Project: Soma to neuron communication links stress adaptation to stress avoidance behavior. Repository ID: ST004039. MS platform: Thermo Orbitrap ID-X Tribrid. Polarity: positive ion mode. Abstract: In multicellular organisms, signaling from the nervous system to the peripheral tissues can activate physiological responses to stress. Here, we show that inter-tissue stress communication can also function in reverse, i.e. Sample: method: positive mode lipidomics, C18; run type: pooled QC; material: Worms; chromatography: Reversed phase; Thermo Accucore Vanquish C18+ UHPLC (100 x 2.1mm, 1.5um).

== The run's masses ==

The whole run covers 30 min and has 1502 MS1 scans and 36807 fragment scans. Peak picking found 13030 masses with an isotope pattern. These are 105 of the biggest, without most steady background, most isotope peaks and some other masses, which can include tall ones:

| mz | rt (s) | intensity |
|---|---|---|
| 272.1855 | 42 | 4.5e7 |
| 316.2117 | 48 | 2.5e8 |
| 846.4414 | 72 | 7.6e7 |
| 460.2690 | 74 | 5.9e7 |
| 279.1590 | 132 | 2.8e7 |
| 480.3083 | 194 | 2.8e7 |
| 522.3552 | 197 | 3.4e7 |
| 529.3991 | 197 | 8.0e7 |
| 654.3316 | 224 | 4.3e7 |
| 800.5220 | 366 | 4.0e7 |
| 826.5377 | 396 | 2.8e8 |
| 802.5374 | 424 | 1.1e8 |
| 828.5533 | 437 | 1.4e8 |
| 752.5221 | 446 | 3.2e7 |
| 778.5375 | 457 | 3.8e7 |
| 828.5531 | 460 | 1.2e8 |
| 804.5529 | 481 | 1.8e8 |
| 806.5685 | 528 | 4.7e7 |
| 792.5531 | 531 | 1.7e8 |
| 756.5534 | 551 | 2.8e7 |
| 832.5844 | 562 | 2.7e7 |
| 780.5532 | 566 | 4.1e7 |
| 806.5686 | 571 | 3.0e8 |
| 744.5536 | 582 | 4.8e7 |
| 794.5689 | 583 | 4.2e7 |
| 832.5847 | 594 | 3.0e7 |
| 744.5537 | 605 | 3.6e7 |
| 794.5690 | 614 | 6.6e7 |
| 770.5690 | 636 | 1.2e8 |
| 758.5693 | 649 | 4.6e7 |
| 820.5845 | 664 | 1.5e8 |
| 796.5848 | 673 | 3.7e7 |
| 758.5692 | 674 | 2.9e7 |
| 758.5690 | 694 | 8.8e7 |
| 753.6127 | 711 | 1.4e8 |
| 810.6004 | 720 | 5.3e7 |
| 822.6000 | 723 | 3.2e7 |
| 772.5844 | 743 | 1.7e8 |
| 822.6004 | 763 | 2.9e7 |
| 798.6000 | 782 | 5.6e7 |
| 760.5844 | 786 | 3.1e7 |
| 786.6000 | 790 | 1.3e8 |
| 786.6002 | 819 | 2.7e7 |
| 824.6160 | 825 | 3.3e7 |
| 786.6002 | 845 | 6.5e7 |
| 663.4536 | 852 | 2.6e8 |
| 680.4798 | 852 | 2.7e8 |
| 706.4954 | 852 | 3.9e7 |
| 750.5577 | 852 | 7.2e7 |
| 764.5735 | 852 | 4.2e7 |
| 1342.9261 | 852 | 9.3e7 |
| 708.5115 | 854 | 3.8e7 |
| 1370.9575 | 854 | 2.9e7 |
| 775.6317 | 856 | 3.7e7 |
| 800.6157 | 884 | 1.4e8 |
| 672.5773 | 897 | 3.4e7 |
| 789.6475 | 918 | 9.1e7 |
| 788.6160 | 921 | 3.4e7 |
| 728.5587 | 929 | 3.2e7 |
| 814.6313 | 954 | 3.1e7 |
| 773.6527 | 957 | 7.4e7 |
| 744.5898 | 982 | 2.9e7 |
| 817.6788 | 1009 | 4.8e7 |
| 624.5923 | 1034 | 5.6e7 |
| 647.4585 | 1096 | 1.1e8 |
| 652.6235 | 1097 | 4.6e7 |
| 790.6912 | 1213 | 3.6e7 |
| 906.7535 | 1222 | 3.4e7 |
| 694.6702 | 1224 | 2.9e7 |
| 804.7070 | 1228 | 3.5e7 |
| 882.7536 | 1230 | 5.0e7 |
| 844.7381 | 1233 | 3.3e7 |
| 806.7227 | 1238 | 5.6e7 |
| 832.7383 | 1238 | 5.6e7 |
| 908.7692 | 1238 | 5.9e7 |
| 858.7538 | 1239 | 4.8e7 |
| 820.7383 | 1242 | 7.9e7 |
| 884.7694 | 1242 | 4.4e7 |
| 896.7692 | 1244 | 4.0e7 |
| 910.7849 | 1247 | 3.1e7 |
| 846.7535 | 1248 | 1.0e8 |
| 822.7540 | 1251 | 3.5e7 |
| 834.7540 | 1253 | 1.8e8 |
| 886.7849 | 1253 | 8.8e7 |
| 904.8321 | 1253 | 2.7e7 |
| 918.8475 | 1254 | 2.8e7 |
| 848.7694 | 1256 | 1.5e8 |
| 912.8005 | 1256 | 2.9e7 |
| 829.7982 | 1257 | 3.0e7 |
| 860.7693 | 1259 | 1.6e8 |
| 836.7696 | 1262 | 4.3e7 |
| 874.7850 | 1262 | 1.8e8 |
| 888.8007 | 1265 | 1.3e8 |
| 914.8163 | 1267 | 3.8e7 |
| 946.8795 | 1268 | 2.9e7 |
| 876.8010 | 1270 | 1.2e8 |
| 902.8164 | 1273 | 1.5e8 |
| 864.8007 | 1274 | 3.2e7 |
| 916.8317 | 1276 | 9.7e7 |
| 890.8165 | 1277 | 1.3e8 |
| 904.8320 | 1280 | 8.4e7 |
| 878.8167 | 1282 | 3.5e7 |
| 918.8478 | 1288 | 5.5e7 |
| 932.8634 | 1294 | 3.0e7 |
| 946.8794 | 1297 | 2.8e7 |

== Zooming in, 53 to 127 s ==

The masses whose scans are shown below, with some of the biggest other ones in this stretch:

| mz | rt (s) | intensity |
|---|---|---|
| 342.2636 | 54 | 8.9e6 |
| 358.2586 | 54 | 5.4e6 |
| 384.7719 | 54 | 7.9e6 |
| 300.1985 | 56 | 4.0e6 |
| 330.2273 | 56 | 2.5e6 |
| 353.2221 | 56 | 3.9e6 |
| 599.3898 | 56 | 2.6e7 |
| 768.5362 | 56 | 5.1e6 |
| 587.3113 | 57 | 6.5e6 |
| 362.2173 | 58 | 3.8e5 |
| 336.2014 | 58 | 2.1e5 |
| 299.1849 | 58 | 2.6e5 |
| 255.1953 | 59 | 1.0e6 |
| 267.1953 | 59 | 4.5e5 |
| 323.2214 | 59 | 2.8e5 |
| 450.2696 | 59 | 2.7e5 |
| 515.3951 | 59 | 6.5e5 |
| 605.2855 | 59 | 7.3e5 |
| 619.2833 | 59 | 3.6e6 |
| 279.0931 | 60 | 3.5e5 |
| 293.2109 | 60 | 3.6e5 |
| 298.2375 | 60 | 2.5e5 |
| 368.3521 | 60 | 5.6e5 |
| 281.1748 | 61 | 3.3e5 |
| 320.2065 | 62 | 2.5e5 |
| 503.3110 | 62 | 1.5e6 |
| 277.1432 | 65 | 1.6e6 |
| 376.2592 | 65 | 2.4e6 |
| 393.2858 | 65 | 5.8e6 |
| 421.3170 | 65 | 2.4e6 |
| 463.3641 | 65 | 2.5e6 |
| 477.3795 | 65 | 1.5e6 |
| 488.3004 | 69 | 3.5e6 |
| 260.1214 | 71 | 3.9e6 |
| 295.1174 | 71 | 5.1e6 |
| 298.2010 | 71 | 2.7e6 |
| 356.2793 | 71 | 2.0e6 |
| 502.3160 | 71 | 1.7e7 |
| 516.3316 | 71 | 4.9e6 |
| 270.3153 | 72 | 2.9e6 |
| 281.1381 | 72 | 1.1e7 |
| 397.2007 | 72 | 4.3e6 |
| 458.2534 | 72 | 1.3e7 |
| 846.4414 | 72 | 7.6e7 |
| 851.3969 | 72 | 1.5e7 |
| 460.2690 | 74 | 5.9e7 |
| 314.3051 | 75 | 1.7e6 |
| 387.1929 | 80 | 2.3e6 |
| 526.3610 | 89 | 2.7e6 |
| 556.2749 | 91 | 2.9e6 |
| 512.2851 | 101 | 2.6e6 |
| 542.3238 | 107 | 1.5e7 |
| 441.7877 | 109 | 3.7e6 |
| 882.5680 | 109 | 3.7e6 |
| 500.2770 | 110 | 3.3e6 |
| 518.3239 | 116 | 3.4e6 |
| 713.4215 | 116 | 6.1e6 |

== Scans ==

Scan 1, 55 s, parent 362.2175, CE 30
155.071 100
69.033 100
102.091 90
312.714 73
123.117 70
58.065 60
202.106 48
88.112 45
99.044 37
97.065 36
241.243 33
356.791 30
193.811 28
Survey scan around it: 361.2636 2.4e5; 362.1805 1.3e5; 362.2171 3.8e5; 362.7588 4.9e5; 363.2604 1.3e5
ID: Ion formula probably C17H32NO7+. The spectrum may be mixed.
Annotated peaks:
69.033: C4H5O+
97.065: C6H9O+
99.044: C5H7O2+
123.117: C9H15+
155.071: C8H11O3+
202.106: C9H16NO4+

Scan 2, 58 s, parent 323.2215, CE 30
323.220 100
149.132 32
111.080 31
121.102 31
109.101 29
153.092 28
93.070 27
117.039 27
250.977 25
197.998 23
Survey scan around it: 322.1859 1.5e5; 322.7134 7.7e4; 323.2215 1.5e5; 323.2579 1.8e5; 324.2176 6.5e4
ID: Ion formula probably C19H31O4+. The spectrum may be mixed.
Annotated peaks:
93.070: C7H9+
109.101: C8H13+
111.080: C7H11O+
121.102: C9H13+
149.132: C11H17+
153.092: C9H13O2+
323.220: C19H31O4+ precursor

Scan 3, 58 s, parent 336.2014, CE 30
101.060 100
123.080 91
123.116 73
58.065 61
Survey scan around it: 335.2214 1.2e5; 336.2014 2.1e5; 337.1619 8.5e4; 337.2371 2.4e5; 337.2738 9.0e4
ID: Ion formula probably C15H30NO7+.
Annotated peaks:
58.065: C3H8N+
101.060: C5H9O2+
123.080: C8H11O+
123.116: C9H15+

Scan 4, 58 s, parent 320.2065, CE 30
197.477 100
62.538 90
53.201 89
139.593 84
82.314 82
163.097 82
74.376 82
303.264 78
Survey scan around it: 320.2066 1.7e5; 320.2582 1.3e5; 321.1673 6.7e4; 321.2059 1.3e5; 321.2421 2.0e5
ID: Composition C15H30NO6+; not identified further. This scan alone may not settle the call. Much of the strong signal is not assigned to this ion.

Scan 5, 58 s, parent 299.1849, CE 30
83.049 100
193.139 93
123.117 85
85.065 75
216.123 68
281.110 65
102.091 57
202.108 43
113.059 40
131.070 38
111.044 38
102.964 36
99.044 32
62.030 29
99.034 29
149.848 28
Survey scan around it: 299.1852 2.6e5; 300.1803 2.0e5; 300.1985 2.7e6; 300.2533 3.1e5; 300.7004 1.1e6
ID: Ion formula probably C16H27O5+. Another ion of the same compound would help confirm this. Much of the strong signal is not assigned to this ion. The spectrum may be mixed.

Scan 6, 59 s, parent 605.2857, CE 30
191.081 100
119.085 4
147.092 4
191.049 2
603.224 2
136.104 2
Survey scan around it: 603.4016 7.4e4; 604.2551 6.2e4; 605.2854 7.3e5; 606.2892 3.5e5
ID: Tentative formulas, best first: C34H41N2O8+, score 0.37. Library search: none.

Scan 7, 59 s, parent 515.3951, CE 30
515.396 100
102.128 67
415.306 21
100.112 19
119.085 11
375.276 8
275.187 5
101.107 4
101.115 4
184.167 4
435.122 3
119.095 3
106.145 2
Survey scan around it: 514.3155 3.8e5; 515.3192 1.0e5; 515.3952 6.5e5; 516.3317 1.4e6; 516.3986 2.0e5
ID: Tentative formulas, best first: C30H51N4O3+, score 0.79. Top candidate: [M+H]+ of C30H50N4O3. If C30H51N4O3+: fragments: 415.306 C24H39N4O2+, 275.187 C15H23N4O+, 119.085 C9H11+, 102.128 C6H16N+, 101.107 C5H13N2+, 100.112 C6H14N+. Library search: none.

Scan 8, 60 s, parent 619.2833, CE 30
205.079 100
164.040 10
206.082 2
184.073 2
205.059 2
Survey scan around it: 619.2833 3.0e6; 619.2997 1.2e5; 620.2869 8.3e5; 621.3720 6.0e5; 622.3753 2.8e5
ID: Tentative formulas, best first: C27H49N4O6P2S+, score 0.27. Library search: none.

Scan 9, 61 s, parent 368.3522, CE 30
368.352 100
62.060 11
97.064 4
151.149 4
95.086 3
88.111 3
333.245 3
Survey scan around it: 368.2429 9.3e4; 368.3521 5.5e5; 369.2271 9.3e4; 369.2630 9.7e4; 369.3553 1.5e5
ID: N-acylethanolamine; NAE 21:1; C23H45NO2; [M+H]+.
Annotated peaks:
62.060: C2H8NO+
88.111: C5H14N+
95.086: C7H11+
97.064: C6H9O+
151.149: C11H19+
368.352: C23H46NO2+ precursor

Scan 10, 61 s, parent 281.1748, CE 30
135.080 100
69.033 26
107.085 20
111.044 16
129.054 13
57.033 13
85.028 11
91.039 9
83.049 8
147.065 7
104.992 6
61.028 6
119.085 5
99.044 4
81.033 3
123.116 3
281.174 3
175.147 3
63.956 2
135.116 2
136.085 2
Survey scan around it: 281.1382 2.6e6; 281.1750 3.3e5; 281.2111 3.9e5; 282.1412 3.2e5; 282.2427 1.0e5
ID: Ion formula probably C16H25O4+. The spectrum may be mixed.
Annotated peaks:
57.033: C3H5O+
61.028: C2H5O2+
69.033: C4H5O+
83.049: C5H7O+
85.028: C4H5O2+
91.039: C3H7O3+
107.085: C8H11+
111.044: C6H7O2+
119.085: C9H11+
129.054: C6H9O3+
135.080: C9H11O+
147.065: C6H11O4+
281.174: C16H25O4+ precursor

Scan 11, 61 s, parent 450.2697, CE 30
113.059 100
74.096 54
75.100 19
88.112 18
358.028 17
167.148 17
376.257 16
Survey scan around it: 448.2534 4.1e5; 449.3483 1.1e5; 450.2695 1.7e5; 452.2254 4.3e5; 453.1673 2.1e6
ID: Small ions: 113.059 C6H9O2+, 88.112 C5H14N+, 74.096 C4H12N+. Tentative formulas, best first: C21H40NO9+, score 0.44. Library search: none.

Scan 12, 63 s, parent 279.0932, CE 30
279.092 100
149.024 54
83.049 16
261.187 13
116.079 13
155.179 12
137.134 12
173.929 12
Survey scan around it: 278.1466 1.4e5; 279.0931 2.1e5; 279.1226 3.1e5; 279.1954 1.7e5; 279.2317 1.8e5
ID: Small ions: 83.049 C5H7O+. Formula: undetermined. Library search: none. The spectrum may be mixed.

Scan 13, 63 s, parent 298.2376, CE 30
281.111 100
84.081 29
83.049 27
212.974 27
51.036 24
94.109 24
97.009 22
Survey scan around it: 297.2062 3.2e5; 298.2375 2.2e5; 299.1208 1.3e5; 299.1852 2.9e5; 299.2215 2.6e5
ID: Ion formula probably C17H32NO3+. Much of the strong signal is not assigned to this ion.

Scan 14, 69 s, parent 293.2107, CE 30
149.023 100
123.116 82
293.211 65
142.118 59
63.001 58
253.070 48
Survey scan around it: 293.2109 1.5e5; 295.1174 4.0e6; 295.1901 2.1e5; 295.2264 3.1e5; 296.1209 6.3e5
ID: Composition C18H29O3+; not identified further. This scan alone may not settle the call.

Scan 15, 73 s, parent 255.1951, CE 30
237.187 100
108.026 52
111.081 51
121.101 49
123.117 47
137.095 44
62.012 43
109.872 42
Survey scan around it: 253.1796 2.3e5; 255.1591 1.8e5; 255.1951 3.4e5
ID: Ion formula probably C15H27O3+.

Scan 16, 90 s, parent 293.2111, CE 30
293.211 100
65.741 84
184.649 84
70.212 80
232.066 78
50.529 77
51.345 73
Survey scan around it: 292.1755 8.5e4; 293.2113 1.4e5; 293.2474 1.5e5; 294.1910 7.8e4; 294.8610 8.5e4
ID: Ion formula probably C18H29O3+. This scan alone may not settle the call. Much of the strong signal is not assigned to this ion. The spectrum may be mixed.

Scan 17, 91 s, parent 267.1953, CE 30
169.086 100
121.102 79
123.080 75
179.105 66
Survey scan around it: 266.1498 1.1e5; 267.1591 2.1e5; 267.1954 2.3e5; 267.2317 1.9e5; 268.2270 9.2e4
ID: Composition C16H27O3+; not identified further.
Annotated peaks:
121.102: C9H13+
123.080: C8H11O+
169.086: C9H13O3+
179.105: C11H15O2+
Structure candidates for C16H26O3 [M+H]+, most likely first:
4-hydroxy-6-(2-methyldecyl)-pyran-2-one, CCCCCCCCC(C)Cc1cc(O)cc(=O)o1: 9%
4-hydroxy-6-undecylpyran-2-one, CCCCCCCCCCCc1cc(O)cc(=O)o1: 6%
something else: 85%

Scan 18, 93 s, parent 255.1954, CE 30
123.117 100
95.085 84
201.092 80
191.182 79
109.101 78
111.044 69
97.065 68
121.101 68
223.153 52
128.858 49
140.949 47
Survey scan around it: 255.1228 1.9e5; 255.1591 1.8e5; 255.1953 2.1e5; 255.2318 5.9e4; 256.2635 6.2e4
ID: Composition C15H27O3+; not identified further.
Annotated peaks:
95.085: C7H11+
97.065: C6H9O+
109.101: C8H13+
111.044: C6H7O2+
121.101: C9H13+
123.117: C9H15+

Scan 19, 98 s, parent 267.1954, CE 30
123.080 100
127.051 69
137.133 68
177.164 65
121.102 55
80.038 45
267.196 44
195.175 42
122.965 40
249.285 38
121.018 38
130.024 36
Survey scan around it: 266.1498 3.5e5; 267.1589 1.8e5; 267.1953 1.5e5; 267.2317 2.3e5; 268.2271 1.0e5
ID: Ion formula probably C16H27O3+. The spectrum may be mixed.
Annotated peaks:
121.102: C9H13+
123.080: C8H11O+
137.133: C10H17+
177.164: C13H21+
195.175: C13H23O+
267.196: C16H27O3+ precursor

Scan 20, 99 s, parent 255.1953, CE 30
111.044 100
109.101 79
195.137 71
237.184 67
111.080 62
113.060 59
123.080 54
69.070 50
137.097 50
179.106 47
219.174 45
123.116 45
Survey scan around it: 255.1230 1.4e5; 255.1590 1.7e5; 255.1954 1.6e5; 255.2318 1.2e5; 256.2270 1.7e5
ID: Likely formula C15H26O3 ([M+H]+, ion C15H27O3+). The spectrum may be mixed.
Annotated peaks:
69.070: C5H9+
109.101: C8H13+
111.044: C6H7O2+
111.080: C7H11O+
113.060: C6H9O2+
123.080: C8H11O+
123.116: C9H15+
195.137: C12H19O2+
219.174: C15H23O+
237.184: C15H25O2+

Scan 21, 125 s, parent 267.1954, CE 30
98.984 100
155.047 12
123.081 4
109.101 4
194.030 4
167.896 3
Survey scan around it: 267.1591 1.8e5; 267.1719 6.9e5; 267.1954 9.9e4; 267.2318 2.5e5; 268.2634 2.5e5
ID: Ion formula probably C16H27O3+. This scan alone may not settle the call. Much of the strong signal is not assigned to this ion. The spectrum may be mixed.

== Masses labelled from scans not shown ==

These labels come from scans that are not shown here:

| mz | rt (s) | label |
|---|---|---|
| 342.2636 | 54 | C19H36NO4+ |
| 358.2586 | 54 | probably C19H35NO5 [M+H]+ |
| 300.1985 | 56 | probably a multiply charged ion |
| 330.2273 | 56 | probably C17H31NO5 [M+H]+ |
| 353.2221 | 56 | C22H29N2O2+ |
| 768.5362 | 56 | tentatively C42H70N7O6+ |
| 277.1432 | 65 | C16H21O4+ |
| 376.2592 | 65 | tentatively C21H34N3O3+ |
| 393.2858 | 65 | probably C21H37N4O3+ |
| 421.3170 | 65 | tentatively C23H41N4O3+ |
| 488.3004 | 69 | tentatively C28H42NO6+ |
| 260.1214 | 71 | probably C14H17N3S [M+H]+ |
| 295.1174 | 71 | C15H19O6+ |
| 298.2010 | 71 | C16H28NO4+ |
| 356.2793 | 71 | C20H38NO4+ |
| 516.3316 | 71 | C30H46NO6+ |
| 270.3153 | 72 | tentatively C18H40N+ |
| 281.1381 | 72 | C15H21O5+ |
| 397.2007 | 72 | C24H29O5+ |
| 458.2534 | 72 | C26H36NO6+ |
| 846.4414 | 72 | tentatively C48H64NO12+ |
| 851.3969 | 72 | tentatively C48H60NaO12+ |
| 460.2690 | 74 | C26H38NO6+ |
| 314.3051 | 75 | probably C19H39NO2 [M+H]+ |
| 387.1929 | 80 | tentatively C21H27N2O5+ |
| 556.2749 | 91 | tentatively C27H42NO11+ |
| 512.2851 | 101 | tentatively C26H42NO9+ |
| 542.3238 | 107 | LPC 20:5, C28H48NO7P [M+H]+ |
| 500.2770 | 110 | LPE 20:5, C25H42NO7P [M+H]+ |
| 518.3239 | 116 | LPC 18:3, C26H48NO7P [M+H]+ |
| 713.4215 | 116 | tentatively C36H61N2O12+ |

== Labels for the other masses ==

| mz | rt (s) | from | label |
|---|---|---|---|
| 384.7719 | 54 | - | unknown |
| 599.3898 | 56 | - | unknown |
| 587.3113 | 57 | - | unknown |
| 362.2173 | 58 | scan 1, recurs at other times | tentatively C17H32NO7+ (the spectrum may be mixed) (perhaps background, or a peak's tail) |
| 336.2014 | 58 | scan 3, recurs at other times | tentatively C15H30NO7+ (perhaps background, or a peak's tail) |
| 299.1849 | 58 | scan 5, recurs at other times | tentatively C16H27O5+ (the spectrum may be mixed) (perhaps background, or a peak's tail) |
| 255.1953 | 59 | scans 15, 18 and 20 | probably C15H26O3 [M+H]+ (the spectrum may be mixed) |
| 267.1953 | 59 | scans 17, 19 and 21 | C16H27O3+ |
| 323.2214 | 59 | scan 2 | tentatively C19H31O4+ (the spectrum may be mixed) |
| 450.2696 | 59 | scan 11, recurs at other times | unknown (perhaps background, or a peak's tail) |
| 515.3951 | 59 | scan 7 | unknown |
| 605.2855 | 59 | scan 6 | unknown |
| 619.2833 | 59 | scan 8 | unknown |
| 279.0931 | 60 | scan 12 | unknown |
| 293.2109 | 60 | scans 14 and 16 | probably C18H29O3+ |
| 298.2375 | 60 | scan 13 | tentatively C17H32NO3+ (the spectrum may be mixed) |
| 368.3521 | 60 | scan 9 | NAE 21:1, C23H45NO2 [M+H]+ |
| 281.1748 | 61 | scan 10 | tentatively C16H25O4+ (the spectrum may be mixed) |
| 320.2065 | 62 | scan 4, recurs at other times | probably C15H30NO6+ (the spectrum may be mixed) (perhaps background, or a peak's tail) |
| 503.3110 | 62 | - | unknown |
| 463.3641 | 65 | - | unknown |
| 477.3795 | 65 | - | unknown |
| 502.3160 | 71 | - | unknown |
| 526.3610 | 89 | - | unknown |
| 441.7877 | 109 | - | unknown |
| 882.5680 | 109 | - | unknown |